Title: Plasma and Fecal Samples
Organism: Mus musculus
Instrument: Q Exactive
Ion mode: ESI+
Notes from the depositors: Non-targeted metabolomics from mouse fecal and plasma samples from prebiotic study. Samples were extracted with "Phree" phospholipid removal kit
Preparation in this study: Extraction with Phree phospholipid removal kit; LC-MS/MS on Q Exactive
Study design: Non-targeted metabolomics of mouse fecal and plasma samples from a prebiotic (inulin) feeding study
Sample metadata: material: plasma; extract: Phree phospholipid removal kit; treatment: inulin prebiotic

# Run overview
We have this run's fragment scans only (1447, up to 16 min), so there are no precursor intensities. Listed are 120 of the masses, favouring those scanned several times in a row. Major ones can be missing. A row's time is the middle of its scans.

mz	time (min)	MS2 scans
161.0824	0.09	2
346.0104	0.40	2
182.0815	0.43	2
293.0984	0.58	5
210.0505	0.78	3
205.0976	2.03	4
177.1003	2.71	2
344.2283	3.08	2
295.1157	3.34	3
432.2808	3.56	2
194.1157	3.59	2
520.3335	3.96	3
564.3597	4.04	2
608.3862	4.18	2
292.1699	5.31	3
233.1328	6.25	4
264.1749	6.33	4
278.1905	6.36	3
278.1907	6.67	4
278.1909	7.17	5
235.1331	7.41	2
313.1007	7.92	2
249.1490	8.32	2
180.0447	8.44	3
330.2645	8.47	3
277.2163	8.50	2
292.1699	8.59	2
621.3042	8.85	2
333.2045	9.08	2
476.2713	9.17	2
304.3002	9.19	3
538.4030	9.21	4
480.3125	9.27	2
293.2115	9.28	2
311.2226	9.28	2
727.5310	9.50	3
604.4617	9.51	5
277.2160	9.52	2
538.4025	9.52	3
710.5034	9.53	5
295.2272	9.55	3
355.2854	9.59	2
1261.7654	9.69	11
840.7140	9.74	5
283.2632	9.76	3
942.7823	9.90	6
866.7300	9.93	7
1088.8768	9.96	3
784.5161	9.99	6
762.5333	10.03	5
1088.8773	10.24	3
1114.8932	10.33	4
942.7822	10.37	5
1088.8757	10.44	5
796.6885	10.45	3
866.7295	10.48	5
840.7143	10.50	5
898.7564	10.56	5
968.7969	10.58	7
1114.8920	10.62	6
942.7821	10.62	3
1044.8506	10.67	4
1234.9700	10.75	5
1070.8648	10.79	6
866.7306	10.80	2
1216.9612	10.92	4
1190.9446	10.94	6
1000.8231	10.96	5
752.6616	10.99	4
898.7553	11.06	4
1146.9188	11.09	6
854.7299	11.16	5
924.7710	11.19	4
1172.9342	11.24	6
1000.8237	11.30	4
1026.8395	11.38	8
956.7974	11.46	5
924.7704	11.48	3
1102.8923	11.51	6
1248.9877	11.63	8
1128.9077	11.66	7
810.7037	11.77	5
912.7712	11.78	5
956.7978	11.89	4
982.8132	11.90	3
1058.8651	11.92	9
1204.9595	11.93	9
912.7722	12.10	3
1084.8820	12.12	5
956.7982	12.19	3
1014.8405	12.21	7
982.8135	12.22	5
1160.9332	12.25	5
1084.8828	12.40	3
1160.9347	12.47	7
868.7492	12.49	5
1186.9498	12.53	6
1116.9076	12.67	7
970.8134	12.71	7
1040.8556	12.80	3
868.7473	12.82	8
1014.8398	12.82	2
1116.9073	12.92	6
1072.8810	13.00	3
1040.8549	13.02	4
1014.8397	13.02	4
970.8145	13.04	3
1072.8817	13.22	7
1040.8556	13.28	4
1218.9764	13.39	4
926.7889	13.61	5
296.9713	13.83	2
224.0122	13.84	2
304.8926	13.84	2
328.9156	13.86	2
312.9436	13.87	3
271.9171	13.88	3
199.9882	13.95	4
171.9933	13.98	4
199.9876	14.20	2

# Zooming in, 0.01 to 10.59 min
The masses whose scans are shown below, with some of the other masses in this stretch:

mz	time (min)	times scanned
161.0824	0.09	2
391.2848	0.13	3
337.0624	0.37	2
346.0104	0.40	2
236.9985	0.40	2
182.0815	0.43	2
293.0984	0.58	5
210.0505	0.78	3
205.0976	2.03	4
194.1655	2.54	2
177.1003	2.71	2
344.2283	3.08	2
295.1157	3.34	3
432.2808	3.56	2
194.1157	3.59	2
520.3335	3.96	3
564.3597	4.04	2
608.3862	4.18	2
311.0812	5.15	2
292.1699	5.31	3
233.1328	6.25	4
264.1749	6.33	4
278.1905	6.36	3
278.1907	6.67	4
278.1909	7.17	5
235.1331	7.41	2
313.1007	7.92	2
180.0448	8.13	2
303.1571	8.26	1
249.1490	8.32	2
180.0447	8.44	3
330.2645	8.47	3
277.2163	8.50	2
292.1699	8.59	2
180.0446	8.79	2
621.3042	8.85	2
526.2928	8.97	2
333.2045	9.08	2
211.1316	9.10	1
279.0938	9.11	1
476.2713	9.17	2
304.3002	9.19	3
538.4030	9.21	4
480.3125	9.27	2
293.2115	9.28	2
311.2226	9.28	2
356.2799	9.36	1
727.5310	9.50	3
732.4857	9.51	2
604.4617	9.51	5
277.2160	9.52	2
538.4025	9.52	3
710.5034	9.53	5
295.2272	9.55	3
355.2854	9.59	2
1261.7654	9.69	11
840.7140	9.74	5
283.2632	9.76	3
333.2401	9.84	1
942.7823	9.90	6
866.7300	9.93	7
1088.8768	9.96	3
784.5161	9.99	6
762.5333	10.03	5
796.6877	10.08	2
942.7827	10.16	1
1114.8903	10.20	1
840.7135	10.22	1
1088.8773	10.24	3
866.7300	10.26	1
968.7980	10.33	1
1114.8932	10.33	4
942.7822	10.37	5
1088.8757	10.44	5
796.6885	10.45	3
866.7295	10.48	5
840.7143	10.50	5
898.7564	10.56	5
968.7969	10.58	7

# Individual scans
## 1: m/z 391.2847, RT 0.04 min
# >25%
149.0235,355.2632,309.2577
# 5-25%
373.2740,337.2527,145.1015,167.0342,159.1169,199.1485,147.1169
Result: Neutral formula C24H38O4 ([M+H]+); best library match 12-Ketolithocholic acid, SMILES CC(CCC(=O)O)C1CCC2C3CCC4CC(O)CCC4(C)C3CC(=O)C12C.
Fragment ions: 145.1015: C11H13+; 147.1169: C11H15+; 149.0235: C8H5O3+; 159.1169: C12H15+; 167.0342: C8H7O4+; 199.1485: C15H19+; 309.2577: C23H33+; 337.2527: C24H33O+ (loss of 3 H2O); 355.2632: C24H35O2+ (loss of 2 H2O); 373.2740: C24H37O3+ (loss of H2O)

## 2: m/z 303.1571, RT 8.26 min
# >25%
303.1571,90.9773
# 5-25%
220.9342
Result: Best ion formula, uncertain: C16H24NaO4+.

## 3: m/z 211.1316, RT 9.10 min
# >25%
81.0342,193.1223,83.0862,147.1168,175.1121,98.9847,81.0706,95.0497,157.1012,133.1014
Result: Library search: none. No formula scored well. Losses from the precursor: H2O to 193.1223, 3 H2O to 157.1012, CH2O2 + H2O to 147.1168. Small ions: 147.1168 C11H15+, 133.1014 C10H13+, 95.0497 C6H7O+, 83.0862 C6H11+, 81.0706 C6H9+, 81.0342 C5H5O+.

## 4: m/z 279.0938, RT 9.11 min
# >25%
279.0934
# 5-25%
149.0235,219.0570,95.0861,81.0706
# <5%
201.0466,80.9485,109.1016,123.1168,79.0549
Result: Best ion formula, uncertain: C18H16OP+.

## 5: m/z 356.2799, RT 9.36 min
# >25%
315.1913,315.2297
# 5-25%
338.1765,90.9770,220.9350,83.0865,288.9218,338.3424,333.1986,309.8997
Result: Best ion formula, uncertain: C20H38NO4+. This ion alone may not settle the call. Much of the strong signal is not assigned to this ion.

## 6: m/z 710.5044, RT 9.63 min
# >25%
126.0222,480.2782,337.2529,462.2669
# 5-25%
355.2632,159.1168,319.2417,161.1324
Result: Best ion formula, uncertain: C34H73NNaO12+. This ion alone may not settle the call.

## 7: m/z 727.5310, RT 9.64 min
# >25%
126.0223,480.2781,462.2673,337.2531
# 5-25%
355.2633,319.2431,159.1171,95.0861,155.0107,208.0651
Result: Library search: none. No formula scored well. Small ions: 159.1171 C12H15+, 95.0861 C7H11+.

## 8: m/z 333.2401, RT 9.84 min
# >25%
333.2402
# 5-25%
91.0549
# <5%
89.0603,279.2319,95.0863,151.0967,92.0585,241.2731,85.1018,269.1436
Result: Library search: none. No formula scored well. Small ions: 151.0967 C6H15O4+, 95.0863 C7H11+, 91.0549 C7H7+, 89.0603 C4H9O2+, 85.1018 C6H13+. Possible markers: 91.0549 (benzyl or tropylium), 89.0603 (polyethylene glycol unit).

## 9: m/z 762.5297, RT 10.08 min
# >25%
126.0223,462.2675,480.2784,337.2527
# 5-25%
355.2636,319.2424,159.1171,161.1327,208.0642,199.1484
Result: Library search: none. No formula scored well. Small ions: 161.1327 C12H17+, 159.1171 C12H15+.

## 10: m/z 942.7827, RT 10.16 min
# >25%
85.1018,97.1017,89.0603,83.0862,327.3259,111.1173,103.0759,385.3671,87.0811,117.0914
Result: Best ion formula, uncertain: C51H108NO13+. Confidence 0.62.
Fragment ions: 83.0862: C6H11+; 85.1018: C6H13+; 87.0811: C5H11O+; 97.1017: C7H13+; 103.0759: C5H11O2+; 111.1173: C8H15+; 117.0914: C6H13O2+; 327.3259: C21H43O2+; 385.3671: C24H49O3+

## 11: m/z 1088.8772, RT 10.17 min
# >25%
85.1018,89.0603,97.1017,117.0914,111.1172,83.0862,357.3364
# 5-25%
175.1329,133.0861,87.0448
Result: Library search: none. No formula scored well. Small ions: 133.0861 C6H13O3+, 117.0914 C6H13O2+, 111.1172 C8H15+, 97.1017 C7H13+, 89.0603 C4H9O2+, 87.0448 C4H7O2+, 85.1018 C6H13+, 83.0862 C6H11+. Possible markers: 133.0861 (polyethylene glycol unit), 89.0603 (polyethylene glycol unit).

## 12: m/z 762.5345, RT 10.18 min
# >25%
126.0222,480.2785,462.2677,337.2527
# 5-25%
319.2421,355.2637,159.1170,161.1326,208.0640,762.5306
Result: Best ion formula, uncertain: C44H76NO7S+. Confidence 0.52.
Chance of each structure for C44H75NO7S [M+H]+: CCCCCCCCC=CCCCCCCCC(=O)OC1CCC2(C)C(CC(=O)C3C2CCC2(C)C(C(C)CCC(=O)NCCS(=O)(=O)O)CCC32)C1 (in silico): 16%; not listed: 84%
Fragment ions: 126.0222: C2H8NO3S+; 159.1170: C12H15+; 161.1326: C12H17+; 208.0640: C7H14NO4S+; 319.2421: C24H31+; 337.2527: C24H33O+; 355.2637: C24H35O2+; 462.2677: C26H40NO4S+; 480.2785: C26H42NO5S+; 762.5306: C44H76NO7S+ precursor

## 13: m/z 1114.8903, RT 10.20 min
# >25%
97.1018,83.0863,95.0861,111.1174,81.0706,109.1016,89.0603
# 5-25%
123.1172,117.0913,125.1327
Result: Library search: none. No formula scored well. Small ions: 125.1327 C9H17+, 123.1172 C9H15+, 117.0913 C6H13O2+, 111.1174 C8H15+, 109.1016 C8H13+, 97.1018 C7H13+, 95.0861 C7H11+, 89.0603 C4H9O2+, 83.0863 C6H11+, 81.0706 C6H9+. Possible markers: 89.0603 (polyethylene glycol unit).

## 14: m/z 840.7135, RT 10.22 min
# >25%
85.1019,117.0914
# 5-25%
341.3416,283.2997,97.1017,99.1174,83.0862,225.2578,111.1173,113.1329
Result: Likely formula C46H94O11 ([M+NH4]+, ion C46H98NO11+). Confidence 0.89.
Chance of each structure for C46H94O11 [M+NH4]+: CCCCCCCCCCCCCCCCOCC(C)OCC(C)OCC(C)OCC(C)OCC(C)OCC(C)OCC(C)OCC(C)OCC(C)OCC(C)O (in silico): 20%; not listed: 80%
Fragment ions: 83.0862: C6H11+; 85.1019: C6H13+; 97.1017: C7H13+; 99.1174: C7H15+; 111.1173: C8H15+; 113.1329: C8H17+; 117.0914: C6H13O2+; 225.2578: C16H33+; 283.2997: C19H39O+; 341.3416: C22H45O2+

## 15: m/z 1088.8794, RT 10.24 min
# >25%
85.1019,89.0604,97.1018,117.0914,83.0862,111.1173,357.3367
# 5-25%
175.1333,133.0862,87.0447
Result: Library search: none. No formula scored well. Small ions: 133.0862 C6H13O3+, 117.0914 C6H13O2+, 111.1173 C8H15+, 97.1018 C7H13+, 89.0604 C4H9O2+, 87.0447 C4H7O2+, 85.1019 C6H13+, 83.0862 C6H11+. Possible markers: 133.0862 (polyethylene glycol unit), 89.0604 (polyethylene glycol unit).

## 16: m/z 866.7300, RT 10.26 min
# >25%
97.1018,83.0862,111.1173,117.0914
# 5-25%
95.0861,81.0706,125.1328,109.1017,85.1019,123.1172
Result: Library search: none. No formula scored well. Small ions: 125.1328 C9H17+, 123.1172 C9H15+, 117.0914 C6H13O2+, 111.1173 C8H15+, 109.1017 C8H13+, 97.1018 C7H13+, 95.0861 C7H11+, 85.1019 C6H13+, 83.0862 C6H11+, 81.0706 C6H9+.

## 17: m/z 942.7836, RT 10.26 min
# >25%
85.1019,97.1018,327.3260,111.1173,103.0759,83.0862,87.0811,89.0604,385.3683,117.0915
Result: Best ion formula, uncertain: C51H108NO13+. Confidence 0.62.
Fragment ions: 83.0862: C6H11+; 85.1019: C6H13+; 87.0811: C5H11O+; 97.1018: C7H13+; 103.0759: C5H11O2+; 111.1173: C8H15+; 117.0915: C6H13O2+; 327.3260: C21H43O2+; 385.3683: C24H49O3+

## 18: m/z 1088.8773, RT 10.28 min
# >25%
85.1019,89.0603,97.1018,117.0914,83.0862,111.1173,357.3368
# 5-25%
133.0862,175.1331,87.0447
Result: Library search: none. No formula scored well. Small ions: 133.0862 C6H13O3+, 117.0914 C6H13O2+, 111.1173 C8H15+, 97.1018 C7H13+, 89.0603 C4H9O2+, 87.0447 C4H7O2+, 85.1019 C6H13+, 83.0862 C6H11+. Possible markers: 133.0862 (polyethylene glycol unit), 89.0603 (polyethylene glycol unit).

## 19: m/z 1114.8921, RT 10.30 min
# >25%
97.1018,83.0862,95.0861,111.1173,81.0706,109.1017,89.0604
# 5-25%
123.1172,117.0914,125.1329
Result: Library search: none. No formula scored well. Small ions: 125.1329 C9H17+, 123.1172 C9H15+, 117.0914 C6H13O2+, 111.1173 C8H15+, 109.1017 C8H13+, 97.1018 C7H13+, 95.0861 C7H11+, 89.0604 C4H9O2+, 83.0862 C6H11+, 81.0706 C6H9+. Possible markers: 89.0604 (polyethylene glycol unit).

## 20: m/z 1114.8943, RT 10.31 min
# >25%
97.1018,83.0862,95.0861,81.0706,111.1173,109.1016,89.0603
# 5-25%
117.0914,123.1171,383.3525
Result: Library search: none. No formula scored well. Small ions: 123.1171 C9H15+, 117.0914 C6H13O2+, 111.1173 C8H15+, 109.1016 C8H13+, 97.1018 C7H13+, 95.0861 C7H11+, 89.0603 C4H9O2+, 83.0862 C6H11+, 81.0706 C6H9+. Possible markers: 89.0603 (polyethylene glycol unit).

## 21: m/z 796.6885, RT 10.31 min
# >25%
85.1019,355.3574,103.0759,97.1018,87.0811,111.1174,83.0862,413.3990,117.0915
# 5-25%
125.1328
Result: Likely formula C44H90O10 ([M+NH4]+, ion C44H94NO10+). Confidence 0.79.
Chance of each structure for C44H90O10 [M+NH4]+: CCCCCCCCCCCCCCCCCCOCCOCC(C)OCC(C)OCC(C)OCC(C)OCC(C)OCC(C)OCC(C)OCC(C)O (in silico): 11%; not listed: 89%
Fragment ions: 83.0862: C6H11+; 85.1019: C6H13+; 87.0811: C5H11O+; 97.1018: C7H13+; 103.0759: C5H11O2+; 111.1174: C8H15+; 117.0915: C6H13O2+; 125.1328: C9H17+; 355.3574: C23H47O2+; 413.3990: C26H53O3+

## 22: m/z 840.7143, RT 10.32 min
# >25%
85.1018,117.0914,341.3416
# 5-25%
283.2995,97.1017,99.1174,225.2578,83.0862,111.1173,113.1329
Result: Likely formula C46H94O11 ([M+NH4]+, ion C46H98NO11+). Confidence 0.89.
Chance of each structure for C46H94O11 [M+NH4]+: CCCCCCCCCCCCCCCCOCC(C)OCC(C)OCC(C)OCC(C)OCC(C)OCC(C)OCC(C)OCC(C)OCC(C)OCC(C)O (in silico): 20%; not listed: 80%
Fragment ions: 83.0862: C6H11+; 85.1018: C6H13+; 97.1017: C7H13+; 99.1174: C7H15+; 111.1173: C8H15+; 113.1329: C8H17+; 117.0914: C6H13O2+; 225.2578: C16H33+; 283.2995: C19H39O+; 341.3416: C22H45O2+

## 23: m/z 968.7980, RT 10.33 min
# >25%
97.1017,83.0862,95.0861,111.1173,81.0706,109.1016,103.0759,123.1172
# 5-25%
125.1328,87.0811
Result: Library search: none. No formula scored well. Small ions: 125.1328 C9H17+, 123.1172 C9H15+, 111.1173 C8H15+, 109.1016 C8H13+, 103.0759 C5H11O2+, 97.1017 C7H13+, 95.0861 C7H11+, 87.0811 C5H11O+, 83.0862 C6H11+, 81.0706 C6H9+.

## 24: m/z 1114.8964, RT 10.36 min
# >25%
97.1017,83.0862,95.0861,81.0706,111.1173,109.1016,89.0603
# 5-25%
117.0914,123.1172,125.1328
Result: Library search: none. No formula scored well. Small ions: 125.1328 C9H17+, 123.1172 C9H15+, 117.0914 C6H13O2+, 111.1173 C8H15+, 109.1016 C8H13+, 97.1017 C7H13+, 95.0861 C7H11+, 89.0603 C4H9O2+, 83.0862 C6H11+, 81.0706 C6H9+. Possible markers: 89.0603 (polyethylene glycol unit).

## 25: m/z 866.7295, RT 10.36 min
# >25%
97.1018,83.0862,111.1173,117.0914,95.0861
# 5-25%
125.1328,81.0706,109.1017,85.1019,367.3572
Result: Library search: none. No formula scored well. Small ions: 125.1328 C9H17+, 117.0914 C6H13O2+, 111.1173 C8H15+, 109.1017 C8H13+, 97.1018 C7H13+, 95.0861 C7H11+, 85.1019 C6H13+, 83.0862 C6H11+, 81.0706 C6H9+.

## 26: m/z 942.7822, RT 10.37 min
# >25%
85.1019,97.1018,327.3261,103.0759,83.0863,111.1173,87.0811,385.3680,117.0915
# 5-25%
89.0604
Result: Best ion formula, uncertain: C51H108NO13+. Confidence 0.62.
Fragment ions: 83.0863: C6H11+; 85.1019: C6H13+; 87.0811: C5H11O+; 97.1018: C7H13+; 103.0759: C5H11O2+; 111.1173: C8H15+; 117.0915: C6H13O2+; 327.3261: C21H43O2+; 385.3680: C24H49O3+

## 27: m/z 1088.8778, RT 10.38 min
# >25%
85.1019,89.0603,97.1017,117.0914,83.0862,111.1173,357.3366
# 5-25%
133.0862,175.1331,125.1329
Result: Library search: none. No formula scored well. Small ions: 133.0862 C6H13O3+, 125.1329 C9H17+, 117.0914 C6H13O2+, 111.1173 C8H15+, 97.1017 C7H13+, 89.0603 C4H9O2+, 85.1019 C6H13+, 83.0862 C6H11+. Possible markers: 133.0862 (polyethylene glycol unit), 89.0603 (polyethylene glycol unit).

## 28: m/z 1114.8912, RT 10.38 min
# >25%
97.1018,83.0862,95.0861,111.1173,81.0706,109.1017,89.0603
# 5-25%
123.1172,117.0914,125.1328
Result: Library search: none. No formula scored well. Small ions: 125.1328 C9H17+, 123.1172 C9H15+, 117.0914 C6H13O2+, 111.1173 C8H15+, 109.1017 C8H13+, 97.1018 C7H13+, 95.0861 C7H11+, 89.0603 C4H9O2+, 83.0862 C6H11+, 81.0706 C6H9+. Possible markers: 89.0603 (polyethylene glycol unit).

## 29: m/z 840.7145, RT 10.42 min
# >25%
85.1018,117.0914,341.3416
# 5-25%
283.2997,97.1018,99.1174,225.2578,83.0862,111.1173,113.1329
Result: Likely formula C46H94O11 ([M+NH4]+, ion C46H98NO11+). Confidence 0.89.
Chance of each structure for C46H94O11 [M+NH4]+: CCCCCCCCCCCCCCCCOCC(C)OCC(C)OCC(C)OCC(C)OCC(C)OCC(C)OCC(C)OCC(C)OCC(C)OCC(C)O (in silico): 20%; not listed: 80%
Fragment ions: 83.0862: C6H11+; 85.1018: C6H13+; 97.1018: C7H13+; 99.1174: C7H15+; 111.1173: C8H15+; 113.1329: C8H17+; 117.0914: C6H13O2+; 225.2578: C16H33+; 283.2997: C19H39O+; 341.3416: C22H45O2+

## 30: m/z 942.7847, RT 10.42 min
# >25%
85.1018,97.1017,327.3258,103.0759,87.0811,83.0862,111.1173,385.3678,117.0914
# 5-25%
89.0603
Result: Best ion formula, uncertain: C51H108NO13+. Confidence 0.62.
Fragment ions: 83.0862: C6H11+; 85.1018: C6H13+; 87.0811: C5H11O+; 97.1017: C7H13+; 103.0759: C5H11O2+; 111.1173: C8H15+; 117.0914: C6H13O2+; 327.3258: C21H43O2+; 385.3678: C24H49O3+

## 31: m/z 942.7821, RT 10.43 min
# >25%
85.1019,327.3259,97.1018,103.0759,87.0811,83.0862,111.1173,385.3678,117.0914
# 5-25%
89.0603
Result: Best ion formula, uncertain: C51H108NO13+. Confidence 0.62.
Fragment ions: 83.0862: C6H11+; 85.1019: C6H13+; 87.0811: C5H11O+; 97.1018: C7H13+; 103.0759: C5H11O2+; 111.1173: C8H15+; 117.0914: C6H13O2+; 327.3259: C21H43O2+; 385.3678: C24H49O3+

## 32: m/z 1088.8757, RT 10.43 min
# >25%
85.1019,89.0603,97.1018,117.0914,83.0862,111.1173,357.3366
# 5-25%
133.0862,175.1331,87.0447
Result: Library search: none. No formula scored well. Small ions: 133.0862 C6H13O3+, 117.0914 C6H13O2+, 111.1173 C8H15+, 97.1018 C7H13+, 89.0603 C4H9O2+, 87.0447 C4H7O2+, 85.1019 C6H13+, 83.0862 C6H11+. Possible markers: 133.0862 (polyethylene glycol unit), 89.0603 (polyethylene glycol unit).

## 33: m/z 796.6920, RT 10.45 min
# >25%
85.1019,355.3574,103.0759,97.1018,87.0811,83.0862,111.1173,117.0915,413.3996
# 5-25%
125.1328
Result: Likely formula C44H90O10 ([M+NH4]+, ion C44H94NO10+). Confidence 0.79. Likely class: Organooxygen compounds.
Chance of each structure for C44H90O10 [M+NH4]+: CCCCCCCCCCCCCCCCCCOCCOCC(C)OCC(C)OCC(C)OCC(C)OCC(C)OCC(C)OCC(C)OCC(C)O (in silico): 11%; not listed: 89%
Fragment ions: 83.0862: C6H11+; 85.1019: C6H13+; 87.0811: C5H11O+; 97.1018: C7H13+; 103.0759: C5H11O2+; 111.1173: C8H15+; 117.0915: C6H13O2+; 125.1328: C9H17+; 355.3574: C23H47O2+; 413.3996: C26H53O3+

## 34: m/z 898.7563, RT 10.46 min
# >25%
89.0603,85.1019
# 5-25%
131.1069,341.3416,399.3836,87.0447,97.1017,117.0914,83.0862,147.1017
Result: Best ion formula, uncertain: C49H104NO12+. Confidence 0.62.
Fragment ions: 83.0862: C6H11+; 85.1019: C6H13+; 87.0447: C4H7O2+; 97.1017: C7H13+; 117.0914: C6H13O2+; 131.1069: C7H15O2+; 147.1017: C7H15O3+; 341.3416: C22H45O2+; 399.3836: C25H51O3+

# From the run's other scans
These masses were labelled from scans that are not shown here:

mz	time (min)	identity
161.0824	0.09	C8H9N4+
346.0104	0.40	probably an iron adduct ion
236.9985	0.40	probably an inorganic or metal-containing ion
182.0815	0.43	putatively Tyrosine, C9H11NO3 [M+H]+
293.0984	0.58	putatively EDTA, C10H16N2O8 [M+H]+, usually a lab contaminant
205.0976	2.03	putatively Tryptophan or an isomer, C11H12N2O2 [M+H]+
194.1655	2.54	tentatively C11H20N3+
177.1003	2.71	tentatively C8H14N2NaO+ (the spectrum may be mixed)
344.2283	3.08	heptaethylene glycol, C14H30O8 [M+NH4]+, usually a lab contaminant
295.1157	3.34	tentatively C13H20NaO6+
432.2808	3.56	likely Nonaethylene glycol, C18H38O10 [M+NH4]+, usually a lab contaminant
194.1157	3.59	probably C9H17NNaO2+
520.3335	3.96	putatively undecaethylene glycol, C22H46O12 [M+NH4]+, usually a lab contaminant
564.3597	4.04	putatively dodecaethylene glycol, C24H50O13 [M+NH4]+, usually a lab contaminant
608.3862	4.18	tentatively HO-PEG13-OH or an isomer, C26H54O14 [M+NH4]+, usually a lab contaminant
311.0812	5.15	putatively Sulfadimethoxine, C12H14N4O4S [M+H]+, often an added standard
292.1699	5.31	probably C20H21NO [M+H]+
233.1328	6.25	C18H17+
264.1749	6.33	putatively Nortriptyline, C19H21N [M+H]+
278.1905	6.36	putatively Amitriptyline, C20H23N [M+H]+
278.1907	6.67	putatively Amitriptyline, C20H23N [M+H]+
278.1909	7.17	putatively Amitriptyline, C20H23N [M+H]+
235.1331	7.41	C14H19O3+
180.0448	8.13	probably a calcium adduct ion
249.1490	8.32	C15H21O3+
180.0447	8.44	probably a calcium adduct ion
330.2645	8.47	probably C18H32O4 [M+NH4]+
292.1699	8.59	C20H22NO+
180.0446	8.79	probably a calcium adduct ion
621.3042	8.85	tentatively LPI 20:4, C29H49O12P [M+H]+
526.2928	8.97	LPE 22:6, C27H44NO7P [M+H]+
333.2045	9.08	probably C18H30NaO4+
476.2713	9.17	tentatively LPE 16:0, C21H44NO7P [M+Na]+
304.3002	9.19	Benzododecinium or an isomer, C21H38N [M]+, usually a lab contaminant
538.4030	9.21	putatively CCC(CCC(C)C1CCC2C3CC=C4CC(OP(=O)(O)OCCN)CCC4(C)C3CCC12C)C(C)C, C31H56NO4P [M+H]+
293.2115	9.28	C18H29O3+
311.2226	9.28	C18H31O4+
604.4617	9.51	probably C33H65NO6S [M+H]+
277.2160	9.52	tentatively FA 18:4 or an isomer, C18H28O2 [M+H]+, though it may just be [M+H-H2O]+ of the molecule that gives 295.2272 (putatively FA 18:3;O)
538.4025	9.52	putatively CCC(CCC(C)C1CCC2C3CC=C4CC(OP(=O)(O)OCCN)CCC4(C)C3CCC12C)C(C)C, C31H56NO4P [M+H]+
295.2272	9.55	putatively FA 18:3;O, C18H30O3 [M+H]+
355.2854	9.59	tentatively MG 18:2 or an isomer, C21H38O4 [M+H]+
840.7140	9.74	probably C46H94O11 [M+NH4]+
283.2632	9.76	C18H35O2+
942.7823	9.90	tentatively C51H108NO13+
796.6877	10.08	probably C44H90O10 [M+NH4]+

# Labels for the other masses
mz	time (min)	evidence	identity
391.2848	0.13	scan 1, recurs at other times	putatively 12-Ketolithocholic acid, C24H38O4 [M+H]+ (perhaps background, or a peak's tail)
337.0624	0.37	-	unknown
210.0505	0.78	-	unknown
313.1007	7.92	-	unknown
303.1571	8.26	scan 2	tentatively C16H24NaO4+
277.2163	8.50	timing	probably [M+H-2H2O]+ of the molecule that gives 330.2645 (C18H32O4)
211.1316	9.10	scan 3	unknown
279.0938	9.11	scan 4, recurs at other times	tentatively C18H16OP+ (perhaps background, or a peak's tail)
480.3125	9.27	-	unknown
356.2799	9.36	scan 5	tentatively C20H38NO4+ (the spectrum may be mixed)
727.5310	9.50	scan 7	unknown
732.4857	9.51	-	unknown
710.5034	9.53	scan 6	tentatively C34H73NNaO12+
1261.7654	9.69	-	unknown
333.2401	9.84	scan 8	unknown
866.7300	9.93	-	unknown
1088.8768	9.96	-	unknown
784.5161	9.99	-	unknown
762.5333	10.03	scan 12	tentatively C44H76NO7S+
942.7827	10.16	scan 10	tentatively C51H108NO13+
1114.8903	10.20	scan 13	unknown
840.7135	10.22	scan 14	probably C46H94O11 [M+NH4]+
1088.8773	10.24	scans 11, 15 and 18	unknown
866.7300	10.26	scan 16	unknown
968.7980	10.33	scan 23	unknown
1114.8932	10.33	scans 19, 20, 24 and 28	unknown
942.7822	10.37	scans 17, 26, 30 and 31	tentatively C51H108NO13+
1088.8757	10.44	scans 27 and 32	unknown
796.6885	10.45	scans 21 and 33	probably C44H90O10 [M+NH4]+
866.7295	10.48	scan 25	unknown
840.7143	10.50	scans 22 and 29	probably C46H94O11 [M+NH4]+
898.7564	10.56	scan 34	tentatively C49H104NO12+
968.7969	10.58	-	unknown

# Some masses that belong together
- At 8.47 min, 2 masses probably come from one molecule, C18H32O4: 330.2645 [M+NH4]+ and 277.2163 [M+H-2H2O]+.